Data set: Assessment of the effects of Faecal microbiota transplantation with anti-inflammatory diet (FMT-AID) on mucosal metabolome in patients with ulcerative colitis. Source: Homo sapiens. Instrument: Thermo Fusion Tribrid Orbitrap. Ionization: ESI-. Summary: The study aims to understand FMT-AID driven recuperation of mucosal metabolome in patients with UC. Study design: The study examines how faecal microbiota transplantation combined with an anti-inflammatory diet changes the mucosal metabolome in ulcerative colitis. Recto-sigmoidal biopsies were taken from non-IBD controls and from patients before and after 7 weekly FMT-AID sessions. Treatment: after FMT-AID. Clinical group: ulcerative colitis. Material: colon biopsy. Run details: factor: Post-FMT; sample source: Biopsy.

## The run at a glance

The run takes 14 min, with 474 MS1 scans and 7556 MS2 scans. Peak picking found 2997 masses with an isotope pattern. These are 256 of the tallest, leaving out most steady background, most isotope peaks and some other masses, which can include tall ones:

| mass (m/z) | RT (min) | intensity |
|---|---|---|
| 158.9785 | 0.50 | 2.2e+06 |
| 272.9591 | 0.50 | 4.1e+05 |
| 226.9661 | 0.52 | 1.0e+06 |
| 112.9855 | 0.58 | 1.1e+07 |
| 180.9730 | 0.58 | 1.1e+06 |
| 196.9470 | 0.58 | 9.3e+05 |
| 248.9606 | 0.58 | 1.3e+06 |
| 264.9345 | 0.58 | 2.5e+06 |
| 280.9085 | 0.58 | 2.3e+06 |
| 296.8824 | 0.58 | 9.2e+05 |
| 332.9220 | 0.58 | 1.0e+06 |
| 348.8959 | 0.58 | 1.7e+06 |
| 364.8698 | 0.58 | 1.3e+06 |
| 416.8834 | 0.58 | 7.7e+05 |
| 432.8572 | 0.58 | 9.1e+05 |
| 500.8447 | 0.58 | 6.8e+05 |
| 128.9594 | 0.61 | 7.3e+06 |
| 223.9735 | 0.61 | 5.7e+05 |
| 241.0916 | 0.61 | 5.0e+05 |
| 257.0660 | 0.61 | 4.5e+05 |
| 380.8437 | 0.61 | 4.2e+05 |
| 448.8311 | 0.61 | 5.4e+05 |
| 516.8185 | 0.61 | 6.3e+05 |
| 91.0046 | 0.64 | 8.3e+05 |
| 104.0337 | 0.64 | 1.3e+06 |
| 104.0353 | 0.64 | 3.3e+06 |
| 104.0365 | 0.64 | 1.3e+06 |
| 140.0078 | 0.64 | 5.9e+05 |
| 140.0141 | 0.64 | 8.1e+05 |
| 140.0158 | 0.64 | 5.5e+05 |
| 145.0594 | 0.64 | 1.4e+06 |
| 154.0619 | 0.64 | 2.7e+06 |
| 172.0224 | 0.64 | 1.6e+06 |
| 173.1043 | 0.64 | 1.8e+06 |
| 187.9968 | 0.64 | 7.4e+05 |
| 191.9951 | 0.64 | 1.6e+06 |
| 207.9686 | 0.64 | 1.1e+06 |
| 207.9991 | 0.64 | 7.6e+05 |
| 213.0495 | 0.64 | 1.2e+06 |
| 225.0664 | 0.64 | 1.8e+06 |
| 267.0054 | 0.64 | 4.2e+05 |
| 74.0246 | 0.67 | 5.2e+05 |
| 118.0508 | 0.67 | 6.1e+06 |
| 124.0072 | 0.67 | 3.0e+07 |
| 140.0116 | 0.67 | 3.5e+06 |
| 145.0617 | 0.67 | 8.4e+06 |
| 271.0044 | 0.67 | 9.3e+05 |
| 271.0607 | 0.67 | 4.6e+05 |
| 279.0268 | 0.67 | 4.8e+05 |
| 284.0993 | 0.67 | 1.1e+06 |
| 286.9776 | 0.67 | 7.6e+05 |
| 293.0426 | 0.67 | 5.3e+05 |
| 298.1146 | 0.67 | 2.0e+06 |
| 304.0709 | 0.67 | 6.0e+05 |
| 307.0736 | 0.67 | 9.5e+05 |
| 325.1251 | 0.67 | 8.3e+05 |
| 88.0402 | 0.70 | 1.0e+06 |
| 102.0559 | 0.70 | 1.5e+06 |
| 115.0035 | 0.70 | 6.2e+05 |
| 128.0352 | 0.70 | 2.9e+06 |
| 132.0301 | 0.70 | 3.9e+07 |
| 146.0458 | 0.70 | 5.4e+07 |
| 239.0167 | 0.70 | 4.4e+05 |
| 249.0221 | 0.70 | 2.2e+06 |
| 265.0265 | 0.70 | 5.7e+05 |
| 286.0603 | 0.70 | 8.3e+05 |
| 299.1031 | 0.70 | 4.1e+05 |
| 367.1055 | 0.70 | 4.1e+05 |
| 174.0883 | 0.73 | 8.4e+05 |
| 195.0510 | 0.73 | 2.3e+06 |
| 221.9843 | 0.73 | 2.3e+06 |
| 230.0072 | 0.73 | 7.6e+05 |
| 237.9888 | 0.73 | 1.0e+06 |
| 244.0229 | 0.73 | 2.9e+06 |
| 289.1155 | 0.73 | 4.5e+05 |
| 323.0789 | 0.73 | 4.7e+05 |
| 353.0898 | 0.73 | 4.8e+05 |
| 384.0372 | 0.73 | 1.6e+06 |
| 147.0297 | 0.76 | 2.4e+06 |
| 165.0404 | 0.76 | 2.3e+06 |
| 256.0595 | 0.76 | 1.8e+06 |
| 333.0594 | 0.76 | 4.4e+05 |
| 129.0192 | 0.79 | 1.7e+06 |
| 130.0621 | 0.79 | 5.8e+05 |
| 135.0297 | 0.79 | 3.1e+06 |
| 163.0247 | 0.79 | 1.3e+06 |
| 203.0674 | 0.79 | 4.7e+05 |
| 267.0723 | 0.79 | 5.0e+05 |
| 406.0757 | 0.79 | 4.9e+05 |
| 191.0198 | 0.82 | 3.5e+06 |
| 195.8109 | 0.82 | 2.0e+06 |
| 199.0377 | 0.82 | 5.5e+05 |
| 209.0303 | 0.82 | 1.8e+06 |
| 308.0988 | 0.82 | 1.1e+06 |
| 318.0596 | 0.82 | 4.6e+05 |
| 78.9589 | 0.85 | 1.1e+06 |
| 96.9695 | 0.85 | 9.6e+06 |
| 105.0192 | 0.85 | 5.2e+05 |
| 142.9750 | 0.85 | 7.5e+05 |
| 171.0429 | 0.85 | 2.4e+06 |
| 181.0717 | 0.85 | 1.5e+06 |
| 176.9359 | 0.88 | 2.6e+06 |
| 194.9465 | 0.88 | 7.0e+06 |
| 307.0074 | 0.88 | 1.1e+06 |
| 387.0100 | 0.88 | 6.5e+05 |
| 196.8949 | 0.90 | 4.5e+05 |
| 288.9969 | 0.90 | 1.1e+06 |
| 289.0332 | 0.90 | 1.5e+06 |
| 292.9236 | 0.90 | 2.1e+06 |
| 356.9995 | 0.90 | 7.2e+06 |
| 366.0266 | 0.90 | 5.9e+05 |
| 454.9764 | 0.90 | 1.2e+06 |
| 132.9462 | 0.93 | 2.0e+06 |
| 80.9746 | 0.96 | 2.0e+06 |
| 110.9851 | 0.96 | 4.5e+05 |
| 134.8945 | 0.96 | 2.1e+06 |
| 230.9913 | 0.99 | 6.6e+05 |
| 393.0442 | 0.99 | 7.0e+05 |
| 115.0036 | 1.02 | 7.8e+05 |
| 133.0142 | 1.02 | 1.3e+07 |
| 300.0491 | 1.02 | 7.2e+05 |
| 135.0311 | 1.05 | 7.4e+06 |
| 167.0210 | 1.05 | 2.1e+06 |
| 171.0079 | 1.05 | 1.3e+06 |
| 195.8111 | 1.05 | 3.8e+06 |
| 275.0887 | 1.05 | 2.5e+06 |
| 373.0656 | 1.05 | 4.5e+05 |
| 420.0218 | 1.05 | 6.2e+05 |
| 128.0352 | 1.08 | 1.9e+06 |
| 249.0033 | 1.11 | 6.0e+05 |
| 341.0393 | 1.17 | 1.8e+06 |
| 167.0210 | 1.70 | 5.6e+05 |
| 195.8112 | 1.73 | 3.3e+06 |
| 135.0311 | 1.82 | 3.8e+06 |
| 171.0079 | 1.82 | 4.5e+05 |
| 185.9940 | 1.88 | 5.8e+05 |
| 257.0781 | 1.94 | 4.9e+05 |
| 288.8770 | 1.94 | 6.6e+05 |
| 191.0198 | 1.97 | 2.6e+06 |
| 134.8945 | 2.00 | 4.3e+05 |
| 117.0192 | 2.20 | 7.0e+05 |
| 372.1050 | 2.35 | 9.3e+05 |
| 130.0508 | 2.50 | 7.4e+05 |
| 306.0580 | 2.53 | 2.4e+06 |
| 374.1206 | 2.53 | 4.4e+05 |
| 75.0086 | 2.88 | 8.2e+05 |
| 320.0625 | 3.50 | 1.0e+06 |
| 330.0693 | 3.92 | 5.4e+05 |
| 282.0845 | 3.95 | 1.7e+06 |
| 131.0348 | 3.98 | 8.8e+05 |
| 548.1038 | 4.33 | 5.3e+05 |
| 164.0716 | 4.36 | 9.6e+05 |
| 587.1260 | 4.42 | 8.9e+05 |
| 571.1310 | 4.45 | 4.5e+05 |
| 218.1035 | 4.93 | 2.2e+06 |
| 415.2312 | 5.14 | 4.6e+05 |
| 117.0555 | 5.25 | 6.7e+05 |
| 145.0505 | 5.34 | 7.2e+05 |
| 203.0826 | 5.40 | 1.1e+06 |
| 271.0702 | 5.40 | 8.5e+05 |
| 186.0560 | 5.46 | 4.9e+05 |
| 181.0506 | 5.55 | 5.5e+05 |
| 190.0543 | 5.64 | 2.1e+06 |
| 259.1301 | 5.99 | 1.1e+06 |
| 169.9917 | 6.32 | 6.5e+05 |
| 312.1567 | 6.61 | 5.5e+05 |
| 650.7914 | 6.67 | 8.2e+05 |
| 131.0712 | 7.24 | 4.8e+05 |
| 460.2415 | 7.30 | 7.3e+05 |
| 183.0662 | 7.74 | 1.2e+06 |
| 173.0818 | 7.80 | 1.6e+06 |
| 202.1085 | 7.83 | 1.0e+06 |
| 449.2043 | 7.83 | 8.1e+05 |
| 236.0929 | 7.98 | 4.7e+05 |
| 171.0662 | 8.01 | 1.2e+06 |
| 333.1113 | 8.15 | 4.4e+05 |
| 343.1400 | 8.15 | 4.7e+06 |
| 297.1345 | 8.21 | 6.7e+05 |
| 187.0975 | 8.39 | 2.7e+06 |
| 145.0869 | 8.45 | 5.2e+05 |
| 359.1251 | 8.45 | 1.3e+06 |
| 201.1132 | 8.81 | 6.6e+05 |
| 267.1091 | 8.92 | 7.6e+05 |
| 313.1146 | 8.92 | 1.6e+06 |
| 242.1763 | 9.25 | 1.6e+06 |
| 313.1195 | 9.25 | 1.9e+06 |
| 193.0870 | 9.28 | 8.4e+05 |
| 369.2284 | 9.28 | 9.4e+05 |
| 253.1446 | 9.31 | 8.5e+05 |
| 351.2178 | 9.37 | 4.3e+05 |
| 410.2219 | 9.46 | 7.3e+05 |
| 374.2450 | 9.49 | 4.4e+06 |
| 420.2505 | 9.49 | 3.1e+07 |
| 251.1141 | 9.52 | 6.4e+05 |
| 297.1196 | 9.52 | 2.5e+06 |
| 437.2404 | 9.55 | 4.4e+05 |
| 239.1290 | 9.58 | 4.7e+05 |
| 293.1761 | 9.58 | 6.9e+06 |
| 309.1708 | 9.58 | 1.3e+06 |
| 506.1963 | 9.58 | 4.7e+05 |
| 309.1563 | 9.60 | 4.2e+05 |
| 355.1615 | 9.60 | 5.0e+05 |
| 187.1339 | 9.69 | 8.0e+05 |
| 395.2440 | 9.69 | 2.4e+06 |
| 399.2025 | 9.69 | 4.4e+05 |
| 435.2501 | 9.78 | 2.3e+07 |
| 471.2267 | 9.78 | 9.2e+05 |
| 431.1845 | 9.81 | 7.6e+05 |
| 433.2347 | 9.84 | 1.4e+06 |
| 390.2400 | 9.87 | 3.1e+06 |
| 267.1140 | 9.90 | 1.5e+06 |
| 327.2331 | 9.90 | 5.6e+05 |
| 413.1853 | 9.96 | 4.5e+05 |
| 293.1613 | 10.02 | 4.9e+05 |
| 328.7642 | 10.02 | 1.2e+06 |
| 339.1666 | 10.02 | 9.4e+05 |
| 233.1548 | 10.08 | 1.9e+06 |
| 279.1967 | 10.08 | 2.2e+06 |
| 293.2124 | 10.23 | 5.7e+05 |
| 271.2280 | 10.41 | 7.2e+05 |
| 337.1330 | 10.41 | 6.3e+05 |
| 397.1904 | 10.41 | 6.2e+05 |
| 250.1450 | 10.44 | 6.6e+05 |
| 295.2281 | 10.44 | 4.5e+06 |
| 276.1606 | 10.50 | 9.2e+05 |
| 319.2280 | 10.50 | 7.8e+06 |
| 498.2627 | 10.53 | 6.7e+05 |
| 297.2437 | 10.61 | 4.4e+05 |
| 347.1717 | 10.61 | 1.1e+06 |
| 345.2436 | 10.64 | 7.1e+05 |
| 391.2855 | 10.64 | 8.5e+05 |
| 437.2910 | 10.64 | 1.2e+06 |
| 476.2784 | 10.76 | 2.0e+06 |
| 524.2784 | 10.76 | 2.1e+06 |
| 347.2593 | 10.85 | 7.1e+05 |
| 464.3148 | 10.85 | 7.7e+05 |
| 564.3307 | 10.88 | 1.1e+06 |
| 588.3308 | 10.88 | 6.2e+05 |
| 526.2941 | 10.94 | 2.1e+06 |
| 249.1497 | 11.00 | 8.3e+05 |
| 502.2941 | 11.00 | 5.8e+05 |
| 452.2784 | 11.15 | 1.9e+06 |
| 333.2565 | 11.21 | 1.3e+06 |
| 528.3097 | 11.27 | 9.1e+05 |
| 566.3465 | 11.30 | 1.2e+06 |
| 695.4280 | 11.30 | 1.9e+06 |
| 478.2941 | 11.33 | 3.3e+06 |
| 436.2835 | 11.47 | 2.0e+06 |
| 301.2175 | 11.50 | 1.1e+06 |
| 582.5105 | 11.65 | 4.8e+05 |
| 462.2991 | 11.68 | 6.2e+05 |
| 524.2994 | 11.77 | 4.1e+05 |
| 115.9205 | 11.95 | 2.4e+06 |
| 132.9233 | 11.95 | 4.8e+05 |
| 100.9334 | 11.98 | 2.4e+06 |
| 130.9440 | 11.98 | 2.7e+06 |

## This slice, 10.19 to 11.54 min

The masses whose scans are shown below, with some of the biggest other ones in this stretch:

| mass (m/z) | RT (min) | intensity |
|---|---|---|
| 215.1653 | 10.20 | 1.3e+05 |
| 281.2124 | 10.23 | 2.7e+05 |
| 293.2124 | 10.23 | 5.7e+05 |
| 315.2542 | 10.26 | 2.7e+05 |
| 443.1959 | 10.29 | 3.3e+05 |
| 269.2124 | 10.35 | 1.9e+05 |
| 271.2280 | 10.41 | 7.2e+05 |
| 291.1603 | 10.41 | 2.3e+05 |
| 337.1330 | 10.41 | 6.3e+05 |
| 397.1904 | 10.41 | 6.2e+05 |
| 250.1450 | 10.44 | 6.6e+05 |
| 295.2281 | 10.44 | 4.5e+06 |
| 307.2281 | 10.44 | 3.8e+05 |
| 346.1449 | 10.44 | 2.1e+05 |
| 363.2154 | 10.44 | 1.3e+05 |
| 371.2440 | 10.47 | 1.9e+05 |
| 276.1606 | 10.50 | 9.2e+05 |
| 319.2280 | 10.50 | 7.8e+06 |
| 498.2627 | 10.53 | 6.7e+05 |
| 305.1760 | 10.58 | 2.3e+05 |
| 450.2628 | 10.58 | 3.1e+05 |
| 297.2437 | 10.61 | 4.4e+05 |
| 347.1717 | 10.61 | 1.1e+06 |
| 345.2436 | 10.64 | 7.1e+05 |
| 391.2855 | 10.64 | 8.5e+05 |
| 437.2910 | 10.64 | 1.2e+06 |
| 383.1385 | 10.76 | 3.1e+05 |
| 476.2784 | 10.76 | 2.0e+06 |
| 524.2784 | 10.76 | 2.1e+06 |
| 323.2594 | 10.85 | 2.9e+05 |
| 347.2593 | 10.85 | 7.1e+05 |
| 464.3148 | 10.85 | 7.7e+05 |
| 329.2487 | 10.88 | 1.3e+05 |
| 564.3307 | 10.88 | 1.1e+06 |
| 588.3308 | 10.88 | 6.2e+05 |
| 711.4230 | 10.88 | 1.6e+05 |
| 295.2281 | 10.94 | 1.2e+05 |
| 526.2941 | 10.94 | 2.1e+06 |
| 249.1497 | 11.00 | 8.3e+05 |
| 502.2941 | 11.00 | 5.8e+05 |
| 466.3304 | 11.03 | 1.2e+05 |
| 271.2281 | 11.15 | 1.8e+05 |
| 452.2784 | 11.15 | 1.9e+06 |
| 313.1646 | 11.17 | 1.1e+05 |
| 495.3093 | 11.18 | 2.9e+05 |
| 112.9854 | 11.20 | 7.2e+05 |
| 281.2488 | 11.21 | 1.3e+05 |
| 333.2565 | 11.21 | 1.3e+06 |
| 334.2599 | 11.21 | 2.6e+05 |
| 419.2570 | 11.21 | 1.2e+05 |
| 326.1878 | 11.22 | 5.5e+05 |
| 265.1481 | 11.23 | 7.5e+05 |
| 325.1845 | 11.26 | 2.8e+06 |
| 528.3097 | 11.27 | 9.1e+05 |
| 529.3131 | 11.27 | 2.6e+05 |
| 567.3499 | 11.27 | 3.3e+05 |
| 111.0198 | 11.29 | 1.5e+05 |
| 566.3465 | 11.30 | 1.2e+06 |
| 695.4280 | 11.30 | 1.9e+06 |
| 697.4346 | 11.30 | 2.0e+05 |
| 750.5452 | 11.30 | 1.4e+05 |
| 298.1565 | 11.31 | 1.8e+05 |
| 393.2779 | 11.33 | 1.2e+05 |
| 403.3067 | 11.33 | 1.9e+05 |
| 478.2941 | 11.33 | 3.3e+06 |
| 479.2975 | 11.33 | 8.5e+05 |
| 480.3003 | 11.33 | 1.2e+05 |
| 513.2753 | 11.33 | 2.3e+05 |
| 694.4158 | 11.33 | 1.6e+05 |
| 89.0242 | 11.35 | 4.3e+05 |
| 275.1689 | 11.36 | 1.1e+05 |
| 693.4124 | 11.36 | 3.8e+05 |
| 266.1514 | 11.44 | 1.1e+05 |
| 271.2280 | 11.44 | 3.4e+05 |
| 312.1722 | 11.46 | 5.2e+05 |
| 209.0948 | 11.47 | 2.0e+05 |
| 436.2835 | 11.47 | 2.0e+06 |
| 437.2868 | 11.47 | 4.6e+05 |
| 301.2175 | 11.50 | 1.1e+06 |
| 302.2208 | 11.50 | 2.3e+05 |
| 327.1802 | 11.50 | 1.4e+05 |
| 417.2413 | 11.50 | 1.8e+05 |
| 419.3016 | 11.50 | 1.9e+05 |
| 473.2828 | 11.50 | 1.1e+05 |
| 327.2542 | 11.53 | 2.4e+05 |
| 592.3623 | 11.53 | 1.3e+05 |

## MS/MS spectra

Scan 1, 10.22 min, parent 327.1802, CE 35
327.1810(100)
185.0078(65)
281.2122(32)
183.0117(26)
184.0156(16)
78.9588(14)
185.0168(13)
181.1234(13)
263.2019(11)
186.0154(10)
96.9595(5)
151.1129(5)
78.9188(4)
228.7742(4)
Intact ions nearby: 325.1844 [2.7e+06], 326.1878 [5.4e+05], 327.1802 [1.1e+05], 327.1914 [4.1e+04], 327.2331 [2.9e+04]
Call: Tentative composition C18H29O3S-. The selected precursor is its M+2 isotope peak. The spectrum may be mixed.

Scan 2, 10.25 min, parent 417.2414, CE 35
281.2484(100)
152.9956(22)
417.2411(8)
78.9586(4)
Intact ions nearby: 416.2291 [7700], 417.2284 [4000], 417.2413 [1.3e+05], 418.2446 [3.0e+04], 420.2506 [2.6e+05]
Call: Assigned product ions: 281.2484 C18H33O2-, 152.9956 C3H6O5P-, 78.9586 O3P-. Tentatively CPA(18:1(9Z)/0:0), CCCCCCCCC=CCCCCCCCC(=O)OCC1COP(=O)(O)O1 or a related isomer (C21H39O6P, [M-H]-). Class: Glycerophospholipids.

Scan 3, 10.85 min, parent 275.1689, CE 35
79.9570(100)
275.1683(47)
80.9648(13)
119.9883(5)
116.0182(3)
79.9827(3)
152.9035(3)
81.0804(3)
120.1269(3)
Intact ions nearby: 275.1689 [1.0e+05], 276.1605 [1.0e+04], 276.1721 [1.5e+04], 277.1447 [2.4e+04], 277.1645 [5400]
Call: Tentatively tetradec-1-ene-1-sulfonic acid, CCCCCCCCCCCCC=CS(=O)(=O)O or a related isomer (C14H28O3S, [M-H]-). Class: Organic sulfonic acids and derivatives. A better scan would help confirm this.
Possible structures for C14H28O3S [M-H]- (probability):
- tetradec-1-ene-1-sulfonic acid, CCCCCCCCCCCCC=CS(=O)(=O)O: 0.40
- other: 0.60

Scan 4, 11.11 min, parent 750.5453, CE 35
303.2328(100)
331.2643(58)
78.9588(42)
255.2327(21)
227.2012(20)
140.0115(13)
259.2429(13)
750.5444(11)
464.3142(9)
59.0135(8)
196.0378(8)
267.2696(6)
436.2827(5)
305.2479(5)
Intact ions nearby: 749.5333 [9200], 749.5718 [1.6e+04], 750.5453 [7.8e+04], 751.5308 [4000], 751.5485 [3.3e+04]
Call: Fragment formulas: 331.2643 C22H35O2-, 303.2328 C20H31O2-, 255.2327 C16H31O2-, 78.9588 O3P-. Ion C43H77NO7P-, likely [M-H]- of C43H78NO7P; structure open. Class: Glycerophospholipids.

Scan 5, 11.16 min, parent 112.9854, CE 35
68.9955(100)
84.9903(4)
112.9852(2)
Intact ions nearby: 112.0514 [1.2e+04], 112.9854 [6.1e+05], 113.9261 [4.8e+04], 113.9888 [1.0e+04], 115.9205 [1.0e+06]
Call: Losses from the precursor: CO2 to 68.9955. Likely Trifluoroacetic acid, O=C(O)C(F)(F)F (C2HF3O2, [M-H]-). Class: Carboxylic acids and derivatives.
Possible structures for C2HF3O2 [M-H]- (probability):
- Trifluoroacetic acid, O=C(O)C(F)(F)F: 0.81
- other: 0.19

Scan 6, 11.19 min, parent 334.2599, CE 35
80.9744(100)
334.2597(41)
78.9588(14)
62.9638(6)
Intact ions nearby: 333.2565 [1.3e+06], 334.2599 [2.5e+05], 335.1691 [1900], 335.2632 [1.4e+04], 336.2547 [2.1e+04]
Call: Ion C18H38O3P-, likely [M-H]- of C18H39O3P; structure open. The selected precursor is its M+1 isotope peak.

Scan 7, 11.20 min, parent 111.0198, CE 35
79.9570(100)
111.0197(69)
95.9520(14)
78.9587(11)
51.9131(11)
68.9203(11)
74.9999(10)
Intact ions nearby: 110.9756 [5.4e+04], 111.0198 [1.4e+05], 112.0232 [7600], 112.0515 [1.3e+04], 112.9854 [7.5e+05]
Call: Reads as inorganic or metal-containing ion.

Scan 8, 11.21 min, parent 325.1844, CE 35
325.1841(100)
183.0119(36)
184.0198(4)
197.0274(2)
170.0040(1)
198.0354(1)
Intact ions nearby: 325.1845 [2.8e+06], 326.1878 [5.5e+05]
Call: Peaks explained: 197.0274 C9H9O3S-, 183.0119 C8H7O3S-. Tentatively 4-dodecan-6-ylbenzenesulfonic acid, CCCCCCC(CCCCC)c1ccc(S(=O)(=O)O)cc1 or a related isomer (C18H30O3S, [M-H]-). Class: Benzene and substituted derivatives.

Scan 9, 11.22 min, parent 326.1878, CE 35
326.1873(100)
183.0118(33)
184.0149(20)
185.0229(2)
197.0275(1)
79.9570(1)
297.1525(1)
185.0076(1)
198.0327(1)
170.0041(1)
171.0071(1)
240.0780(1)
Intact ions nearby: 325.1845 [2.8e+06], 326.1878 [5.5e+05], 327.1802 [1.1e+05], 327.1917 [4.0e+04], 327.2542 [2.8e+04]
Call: Tentatively 4-dodecan-6-ylbenzenesulfonic acid, CCCCCCC(CCCCC)c1ccc(S(=O)(=O)O)cc1 or a related isomer (C18H30O3S, [M-H]-). Class: Benzene and substituted derivatives. The selected precursor is its M+1 isotope peak.

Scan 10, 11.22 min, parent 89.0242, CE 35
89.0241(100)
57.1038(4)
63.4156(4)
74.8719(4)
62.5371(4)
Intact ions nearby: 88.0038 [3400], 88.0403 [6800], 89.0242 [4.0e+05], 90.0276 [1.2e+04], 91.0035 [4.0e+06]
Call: Composition C3H5O3-; not identified further. A better scan would help confirm this.

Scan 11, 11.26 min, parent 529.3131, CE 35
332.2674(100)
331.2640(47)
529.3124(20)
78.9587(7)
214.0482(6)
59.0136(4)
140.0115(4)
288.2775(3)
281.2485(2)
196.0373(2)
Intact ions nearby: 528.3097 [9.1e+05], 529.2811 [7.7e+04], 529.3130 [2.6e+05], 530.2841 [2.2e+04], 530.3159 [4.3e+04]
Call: Tentative composition C27H47NO7P-. The selected precursor is its M+1 isotope peak.

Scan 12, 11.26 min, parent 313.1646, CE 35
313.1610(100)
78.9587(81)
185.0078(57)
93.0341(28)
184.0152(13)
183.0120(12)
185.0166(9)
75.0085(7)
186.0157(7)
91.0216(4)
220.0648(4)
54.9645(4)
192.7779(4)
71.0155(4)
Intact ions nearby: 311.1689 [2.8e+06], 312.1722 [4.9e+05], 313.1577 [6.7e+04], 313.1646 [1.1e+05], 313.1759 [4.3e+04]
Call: No confident match or formula. The spectrum may be mixed.

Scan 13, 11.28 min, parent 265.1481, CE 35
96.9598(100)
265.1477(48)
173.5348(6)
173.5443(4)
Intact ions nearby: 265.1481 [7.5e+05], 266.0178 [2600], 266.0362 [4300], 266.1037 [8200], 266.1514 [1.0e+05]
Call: [M-H]- of C12H26O4S; probably Dodecyl sulfate, CCCCCCCCCCCCOS(=O)(=O)O or a near isomer. Class: Organic sulfuric acids and derivatives.

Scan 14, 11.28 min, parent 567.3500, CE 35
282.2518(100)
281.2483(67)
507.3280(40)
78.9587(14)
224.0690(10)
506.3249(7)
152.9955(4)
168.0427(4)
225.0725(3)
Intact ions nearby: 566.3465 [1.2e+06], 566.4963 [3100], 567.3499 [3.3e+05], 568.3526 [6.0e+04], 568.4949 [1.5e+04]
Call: Losses from the precursor: C2H4O2 to 507.3280. Composition C27H53NO9P-; not identified further. The selected precursor is its M+1 isotope peak.

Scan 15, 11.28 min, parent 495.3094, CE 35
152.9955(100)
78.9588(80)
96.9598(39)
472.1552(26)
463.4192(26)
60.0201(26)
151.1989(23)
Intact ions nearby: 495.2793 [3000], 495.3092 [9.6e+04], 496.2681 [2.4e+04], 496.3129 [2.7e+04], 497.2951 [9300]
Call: Tentative composition C24H48O8P-. A better scan would help confirm this.

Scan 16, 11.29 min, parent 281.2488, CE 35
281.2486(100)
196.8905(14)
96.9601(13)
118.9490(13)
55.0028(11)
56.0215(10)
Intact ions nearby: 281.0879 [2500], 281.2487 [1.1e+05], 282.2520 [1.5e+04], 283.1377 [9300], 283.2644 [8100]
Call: Tentative composition C18H33O2-. Possibly formed in the source.

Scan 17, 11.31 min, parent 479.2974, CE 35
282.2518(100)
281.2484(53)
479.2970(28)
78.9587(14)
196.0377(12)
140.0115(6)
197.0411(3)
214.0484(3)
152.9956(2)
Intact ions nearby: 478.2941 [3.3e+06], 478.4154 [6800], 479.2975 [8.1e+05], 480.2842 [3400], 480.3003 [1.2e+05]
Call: Composition C23H45NO7P-; not identified further. The selected precursor is its M+1 isotope peak.

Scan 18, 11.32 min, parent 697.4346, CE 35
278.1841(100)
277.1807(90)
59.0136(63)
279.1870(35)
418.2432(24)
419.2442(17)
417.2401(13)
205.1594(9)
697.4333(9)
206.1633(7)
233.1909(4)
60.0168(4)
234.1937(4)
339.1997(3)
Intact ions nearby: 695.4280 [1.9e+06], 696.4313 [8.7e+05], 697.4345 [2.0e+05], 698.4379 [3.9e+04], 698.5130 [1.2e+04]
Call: Tentative composition C40H59N2O8-. The selected precursor is its M+2 isotope peak.

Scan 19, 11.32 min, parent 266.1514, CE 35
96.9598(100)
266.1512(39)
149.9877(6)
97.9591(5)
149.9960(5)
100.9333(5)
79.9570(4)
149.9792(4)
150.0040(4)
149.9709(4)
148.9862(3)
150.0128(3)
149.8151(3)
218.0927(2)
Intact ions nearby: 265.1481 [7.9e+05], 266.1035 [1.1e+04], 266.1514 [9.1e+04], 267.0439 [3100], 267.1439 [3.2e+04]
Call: [M-H]- of C12H26O4S; probably Dodecyl sulfate, CCCCCCCCCCCCOS(=O)(=O)O or a near isomer. Class: Organic sulfuric acids and derivatives. The selected precursor is its M+1 isotope peak.

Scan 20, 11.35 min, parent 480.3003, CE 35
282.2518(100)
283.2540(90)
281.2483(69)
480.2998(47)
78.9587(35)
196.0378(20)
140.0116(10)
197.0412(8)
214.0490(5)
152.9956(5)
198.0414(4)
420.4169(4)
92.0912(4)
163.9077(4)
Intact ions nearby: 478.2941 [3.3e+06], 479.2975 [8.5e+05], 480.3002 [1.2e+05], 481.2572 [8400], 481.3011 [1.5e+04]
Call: Tentative composition C23H45NO7P-. The selected precursor is its M+2 isotope peak.

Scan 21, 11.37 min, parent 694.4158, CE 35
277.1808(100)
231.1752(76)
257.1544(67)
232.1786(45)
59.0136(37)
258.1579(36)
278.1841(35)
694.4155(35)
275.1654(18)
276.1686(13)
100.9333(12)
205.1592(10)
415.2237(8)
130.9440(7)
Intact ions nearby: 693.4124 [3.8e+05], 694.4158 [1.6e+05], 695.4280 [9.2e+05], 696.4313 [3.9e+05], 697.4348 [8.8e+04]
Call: Ion C40H57N2O8-, likely [M-H]- of C40H58N2O8; structure open. The selected precursor is its M+1 isotope peak.

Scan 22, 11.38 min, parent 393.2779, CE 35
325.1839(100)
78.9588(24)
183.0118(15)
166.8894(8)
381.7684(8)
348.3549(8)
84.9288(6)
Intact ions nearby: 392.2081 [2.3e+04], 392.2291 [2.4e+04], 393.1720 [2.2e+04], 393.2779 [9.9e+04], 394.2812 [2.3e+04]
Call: Composition C20H42O5P-; not identified further. Another ion of the same compound would help confirm this. Some main peaks are unassigned, so the spectrum may be mixed.

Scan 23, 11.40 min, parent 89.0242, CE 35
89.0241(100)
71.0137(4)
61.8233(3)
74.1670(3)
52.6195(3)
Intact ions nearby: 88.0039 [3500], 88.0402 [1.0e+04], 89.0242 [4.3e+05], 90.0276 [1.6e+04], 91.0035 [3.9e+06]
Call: Losses from the precursor: H2O to 71.0137. Composition C3H5O3-; not identified further. A better scan would help confirm this.

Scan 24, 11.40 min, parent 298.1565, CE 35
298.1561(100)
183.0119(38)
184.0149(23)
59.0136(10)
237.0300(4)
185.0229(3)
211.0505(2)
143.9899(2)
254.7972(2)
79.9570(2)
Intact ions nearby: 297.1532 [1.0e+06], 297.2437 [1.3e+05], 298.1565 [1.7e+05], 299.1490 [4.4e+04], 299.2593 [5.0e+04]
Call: Ion C16H25O3S-, likely [M-H]- of C16H26O3S; structure open. Class: Benzene and substituted derivatives. The selected precursor is its M+1 isotope peak.

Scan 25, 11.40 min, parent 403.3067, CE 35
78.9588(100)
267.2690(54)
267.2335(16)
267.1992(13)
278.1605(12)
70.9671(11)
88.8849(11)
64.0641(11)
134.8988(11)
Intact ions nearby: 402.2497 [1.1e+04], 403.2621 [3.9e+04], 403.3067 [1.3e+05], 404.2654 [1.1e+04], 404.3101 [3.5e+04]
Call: Tentative composition C22H43O6-. Some main peaks are unassigned, so the spectrum may be mixed.

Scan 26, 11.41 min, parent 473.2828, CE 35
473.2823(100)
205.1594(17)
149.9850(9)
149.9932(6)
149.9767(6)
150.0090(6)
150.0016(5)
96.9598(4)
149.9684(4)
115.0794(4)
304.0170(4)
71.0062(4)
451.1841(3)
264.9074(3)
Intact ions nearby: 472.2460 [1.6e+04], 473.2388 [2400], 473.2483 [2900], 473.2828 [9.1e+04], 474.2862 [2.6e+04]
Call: Tentative composition C28H42O4P-. A better scan would help confirm this.

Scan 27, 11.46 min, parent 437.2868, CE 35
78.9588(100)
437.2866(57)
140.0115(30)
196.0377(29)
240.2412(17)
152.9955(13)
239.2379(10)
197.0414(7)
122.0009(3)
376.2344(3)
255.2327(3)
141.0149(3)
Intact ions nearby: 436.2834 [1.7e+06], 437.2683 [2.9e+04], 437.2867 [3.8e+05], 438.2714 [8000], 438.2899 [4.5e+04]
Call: Composition C21H43NO6P-; not identified further. Class: Glycerophospholipids. The selected precursor is its M+1 isotope peak.

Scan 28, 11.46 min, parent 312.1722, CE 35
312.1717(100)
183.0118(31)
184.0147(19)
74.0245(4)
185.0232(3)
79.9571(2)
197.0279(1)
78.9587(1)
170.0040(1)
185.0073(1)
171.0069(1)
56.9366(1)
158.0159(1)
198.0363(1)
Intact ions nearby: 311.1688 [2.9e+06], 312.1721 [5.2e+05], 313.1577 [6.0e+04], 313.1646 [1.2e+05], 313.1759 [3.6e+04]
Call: Ion C17H27O3S-, likely [M-H]- of C17H28O3S; structure open. Class: Benzene and substituted derivatives. The selected precursor is its M+1 isotope peak.

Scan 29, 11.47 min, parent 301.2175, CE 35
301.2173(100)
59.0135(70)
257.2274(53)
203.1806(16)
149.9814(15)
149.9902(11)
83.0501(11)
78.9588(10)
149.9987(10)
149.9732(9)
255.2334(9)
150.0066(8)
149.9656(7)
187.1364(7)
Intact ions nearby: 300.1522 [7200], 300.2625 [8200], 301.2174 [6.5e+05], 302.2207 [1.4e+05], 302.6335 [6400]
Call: Losses from the precursor: CO2 to 257.2274. A weak lead: FA 20:5, C20H30O2, [M-H]-. A better scan would help confirm this.

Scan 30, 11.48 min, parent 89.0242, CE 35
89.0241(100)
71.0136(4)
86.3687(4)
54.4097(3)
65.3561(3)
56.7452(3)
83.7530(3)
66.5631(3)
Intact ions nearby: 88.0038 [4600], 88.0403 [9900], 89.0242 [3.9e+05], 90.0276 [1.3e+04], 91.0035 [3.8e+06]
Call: Losses from the precursor: H2O to 71.0136. Composition C3H5O3-; not identified further. A better scan would help confirm this.

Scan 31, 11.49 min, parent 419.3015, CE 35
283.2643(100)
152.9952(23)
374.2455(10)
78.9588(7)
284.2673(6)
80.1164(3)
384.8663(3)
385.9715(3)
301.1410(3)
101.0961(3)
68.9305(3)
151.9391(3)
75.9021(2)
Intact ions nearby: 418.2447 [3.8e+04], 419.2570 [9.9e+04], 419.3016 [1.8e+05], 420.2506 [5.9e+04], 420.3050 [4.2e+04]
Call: Tentative composition C22H43O7-.

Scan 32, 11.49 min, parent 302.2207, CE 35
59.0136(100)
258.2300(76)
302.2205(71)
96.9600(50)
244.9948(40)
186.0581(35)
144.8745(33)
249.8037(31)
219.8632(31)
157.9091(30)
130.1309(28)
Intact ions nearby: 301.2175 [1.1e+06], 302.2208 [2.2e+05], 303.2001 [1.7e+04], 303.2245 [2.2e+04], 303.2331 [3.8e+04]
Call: Losses from the precursor: CO2 to 258.2300. Composition C20H29O2-; not identified further. The selected precursor is its M+1 isotope peak.

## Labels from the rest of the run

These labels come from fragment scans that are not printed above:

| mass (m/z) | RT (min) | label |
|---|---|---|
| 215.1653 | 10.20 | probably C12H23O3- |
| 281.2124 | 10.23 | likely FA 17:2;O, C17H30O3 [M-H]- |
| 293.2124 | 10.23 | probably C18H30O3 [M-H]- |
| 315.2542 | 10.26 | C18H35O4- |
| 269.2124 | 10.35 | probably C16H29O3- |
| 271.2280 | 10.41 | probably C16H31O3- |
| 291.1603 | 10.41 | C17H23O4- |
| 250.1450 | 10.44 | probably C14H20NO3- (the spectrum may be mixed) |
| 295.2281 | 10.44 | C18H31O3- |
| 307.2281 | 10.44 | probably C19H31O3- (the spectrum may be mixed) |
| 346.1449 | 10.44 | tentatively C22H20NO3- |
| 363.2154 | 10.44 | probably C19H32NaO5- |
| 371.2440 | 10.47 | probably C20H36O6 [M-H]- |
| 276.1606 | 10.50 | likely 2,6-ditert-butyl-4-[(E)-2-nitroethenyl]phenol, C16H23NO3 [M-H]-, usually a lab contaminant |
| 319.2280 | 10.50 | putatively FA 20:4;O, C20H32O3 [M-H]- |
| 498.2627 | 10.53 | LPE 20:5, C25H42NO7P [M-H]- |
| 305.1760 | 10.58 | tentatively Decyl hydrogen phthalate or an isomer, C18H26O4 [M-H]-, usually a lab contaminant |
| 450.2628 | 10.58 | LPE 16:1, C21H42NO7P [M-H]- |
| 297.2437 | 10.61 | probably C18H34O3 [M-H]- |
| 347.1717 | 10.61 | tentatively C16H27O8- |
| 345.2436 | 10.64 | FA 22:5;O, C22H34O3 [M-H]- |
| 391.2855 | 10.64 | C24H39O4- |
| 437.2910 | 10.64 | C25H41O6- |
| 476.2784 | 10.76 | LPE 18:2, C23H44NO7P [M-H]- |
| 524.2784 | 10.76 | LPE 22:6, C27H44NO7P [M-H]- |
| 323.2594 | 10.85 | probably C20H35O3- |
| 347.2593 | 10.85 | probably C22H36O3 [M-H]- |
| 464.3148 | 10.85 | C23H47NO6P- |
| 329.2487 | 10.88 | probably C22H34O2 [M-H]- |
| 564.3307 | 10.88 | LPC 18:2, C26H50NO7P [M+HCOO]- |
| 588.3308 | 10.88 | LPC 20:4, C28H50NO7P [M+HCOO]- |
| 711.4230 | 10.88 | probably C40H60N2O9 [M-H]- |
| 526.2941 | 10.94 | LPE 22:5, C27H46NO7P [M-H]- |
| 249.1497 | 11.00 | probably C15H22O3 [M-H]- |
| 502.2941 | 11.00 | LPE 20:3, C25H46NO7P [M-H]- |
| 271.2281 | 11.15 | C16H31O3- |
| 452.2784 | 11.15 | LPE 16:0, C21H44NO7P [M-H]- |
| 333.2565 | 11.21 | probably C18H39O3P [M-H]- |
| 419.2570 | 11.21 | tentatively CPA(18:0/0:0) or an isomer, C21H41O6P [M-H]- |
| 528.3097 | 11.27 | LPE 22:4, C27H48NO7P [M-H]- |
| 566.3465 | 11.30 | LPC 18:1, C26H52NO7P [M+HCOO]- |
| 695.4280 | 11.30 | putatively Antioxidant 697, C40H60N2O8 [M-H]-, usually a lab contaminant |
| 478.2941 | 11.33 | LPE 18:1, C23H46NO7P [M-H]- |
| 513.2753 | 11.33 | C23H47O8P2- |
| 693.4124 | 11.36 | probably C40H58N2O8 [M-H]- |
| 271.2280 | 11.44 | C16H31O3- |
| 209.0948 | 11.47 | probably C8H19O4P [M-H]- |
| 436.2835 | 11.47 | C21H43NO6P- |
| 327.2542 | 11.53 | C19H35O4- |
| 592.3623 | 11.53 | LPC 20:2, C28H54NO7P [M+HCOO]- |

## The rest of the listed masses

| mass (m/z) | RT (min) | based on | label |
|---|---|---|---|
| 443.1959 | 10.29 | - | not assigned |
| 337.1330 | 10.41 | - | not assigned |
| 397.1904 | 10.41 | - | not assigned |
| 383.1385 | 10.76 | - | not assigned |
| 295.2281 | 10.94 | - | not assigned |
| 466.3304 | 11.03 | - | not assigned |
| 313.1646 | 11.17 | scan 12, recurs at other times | not assigned (perhaps background, or a peak's tail) |
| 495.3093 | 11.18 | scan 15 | tentatively C24H48O8P- |
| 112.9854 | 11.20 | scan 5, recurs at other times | likely Trifluoroacetic acid, C2HF3O2 [M-H]-, usually a lab contaminant (perhaps background, or a peak's tail) |
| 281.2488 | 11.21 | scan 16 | tentatively C18H33O2- |
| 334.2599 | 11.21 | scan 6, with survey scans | probably an isotope peak of 333.2565 |
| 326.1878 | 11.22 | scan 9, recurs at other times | perhaps an isotope peak of C18H29O3S- (perhaps background, or a peak's tail) |
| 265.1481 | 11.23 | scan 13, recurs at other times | likely Dodecyl sulfate or an isomer, C12H26O4S [M-H]-, usually a lab contaminant (perhaps background, or a peak's tail) |
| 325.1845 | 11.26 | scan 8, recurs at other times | tentatively 4-dodecan-6-ylbenzenesulfonic acid or an isomer, C18H30O3S [M-H]-, usually a lab contaminant (perhaps background, or a peak's tail) |
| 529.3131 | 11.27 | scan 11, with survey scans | probably an isotope peak of 528.3097 |
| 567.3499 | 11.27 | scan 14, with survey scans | probably an isotope peak of 566.3465 |
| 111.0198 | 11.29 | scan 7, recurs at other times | probably an inorganic or metal-containing ion (perhaps background, or a peak's tail) |
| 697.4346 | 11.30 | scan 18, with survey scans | probably an isotope peak of 695.4280 |
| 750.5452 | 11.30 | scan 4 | probably C43H78NO7P [M-H]- |
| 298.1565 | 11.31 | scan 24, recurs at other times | perhaps an isotope peak of C16H25O3S- (perhaps background, or a peak's tail) |
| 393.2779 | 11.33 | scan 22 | probably C20H42O5P- (the spectrum may be mixed) |
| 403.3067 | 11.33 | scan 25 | tentatively C22H43O6- (the spectrum may be mixed) |
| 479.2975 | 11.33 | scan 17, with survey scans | probably an isotope peak of 478.2941 |
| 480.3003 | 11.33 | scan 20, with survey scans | probably an isotope peak of 478.2941 |
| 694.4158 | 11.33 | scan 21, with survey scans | probably an isotope peak of 693.4124 |
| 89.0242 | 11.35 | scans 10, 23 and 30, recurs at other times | probably C3H5O3- (perhaps background, or a peak's tail) |
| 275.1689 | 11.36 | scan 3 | tentatively tetradec-1-ene-1-sulfonic acid or an isomer, C14H28O3S [M-H]-, usually a lab contaminant |
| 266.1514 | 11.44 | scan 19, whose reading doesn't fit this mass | not assigned |
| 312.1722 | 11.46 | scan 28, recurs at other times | perhaps an isotope peak of C17H27O3S- (perhaps background, or a peak's tail) |
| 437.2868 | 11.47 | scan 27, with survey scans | probably an isotope peak of 436.2835 |
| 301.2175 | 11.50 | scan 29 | tentatively FA 20:5, C20H30O2 [M-H]- |
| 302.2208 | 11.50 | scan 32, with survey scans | probably an isotope peak of 301.2175 |
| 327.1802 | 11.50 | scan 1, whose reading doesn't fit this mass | not assigned |
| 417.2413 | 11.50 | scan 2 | tentatively CPA(18:1(9Z)/0:0) or an isomer, C21H39O6P [M-H]- |
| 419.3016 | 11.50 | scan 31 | tentatively C22H43O7- |
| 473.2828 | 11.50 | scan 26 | tentatively C28H42O4P- |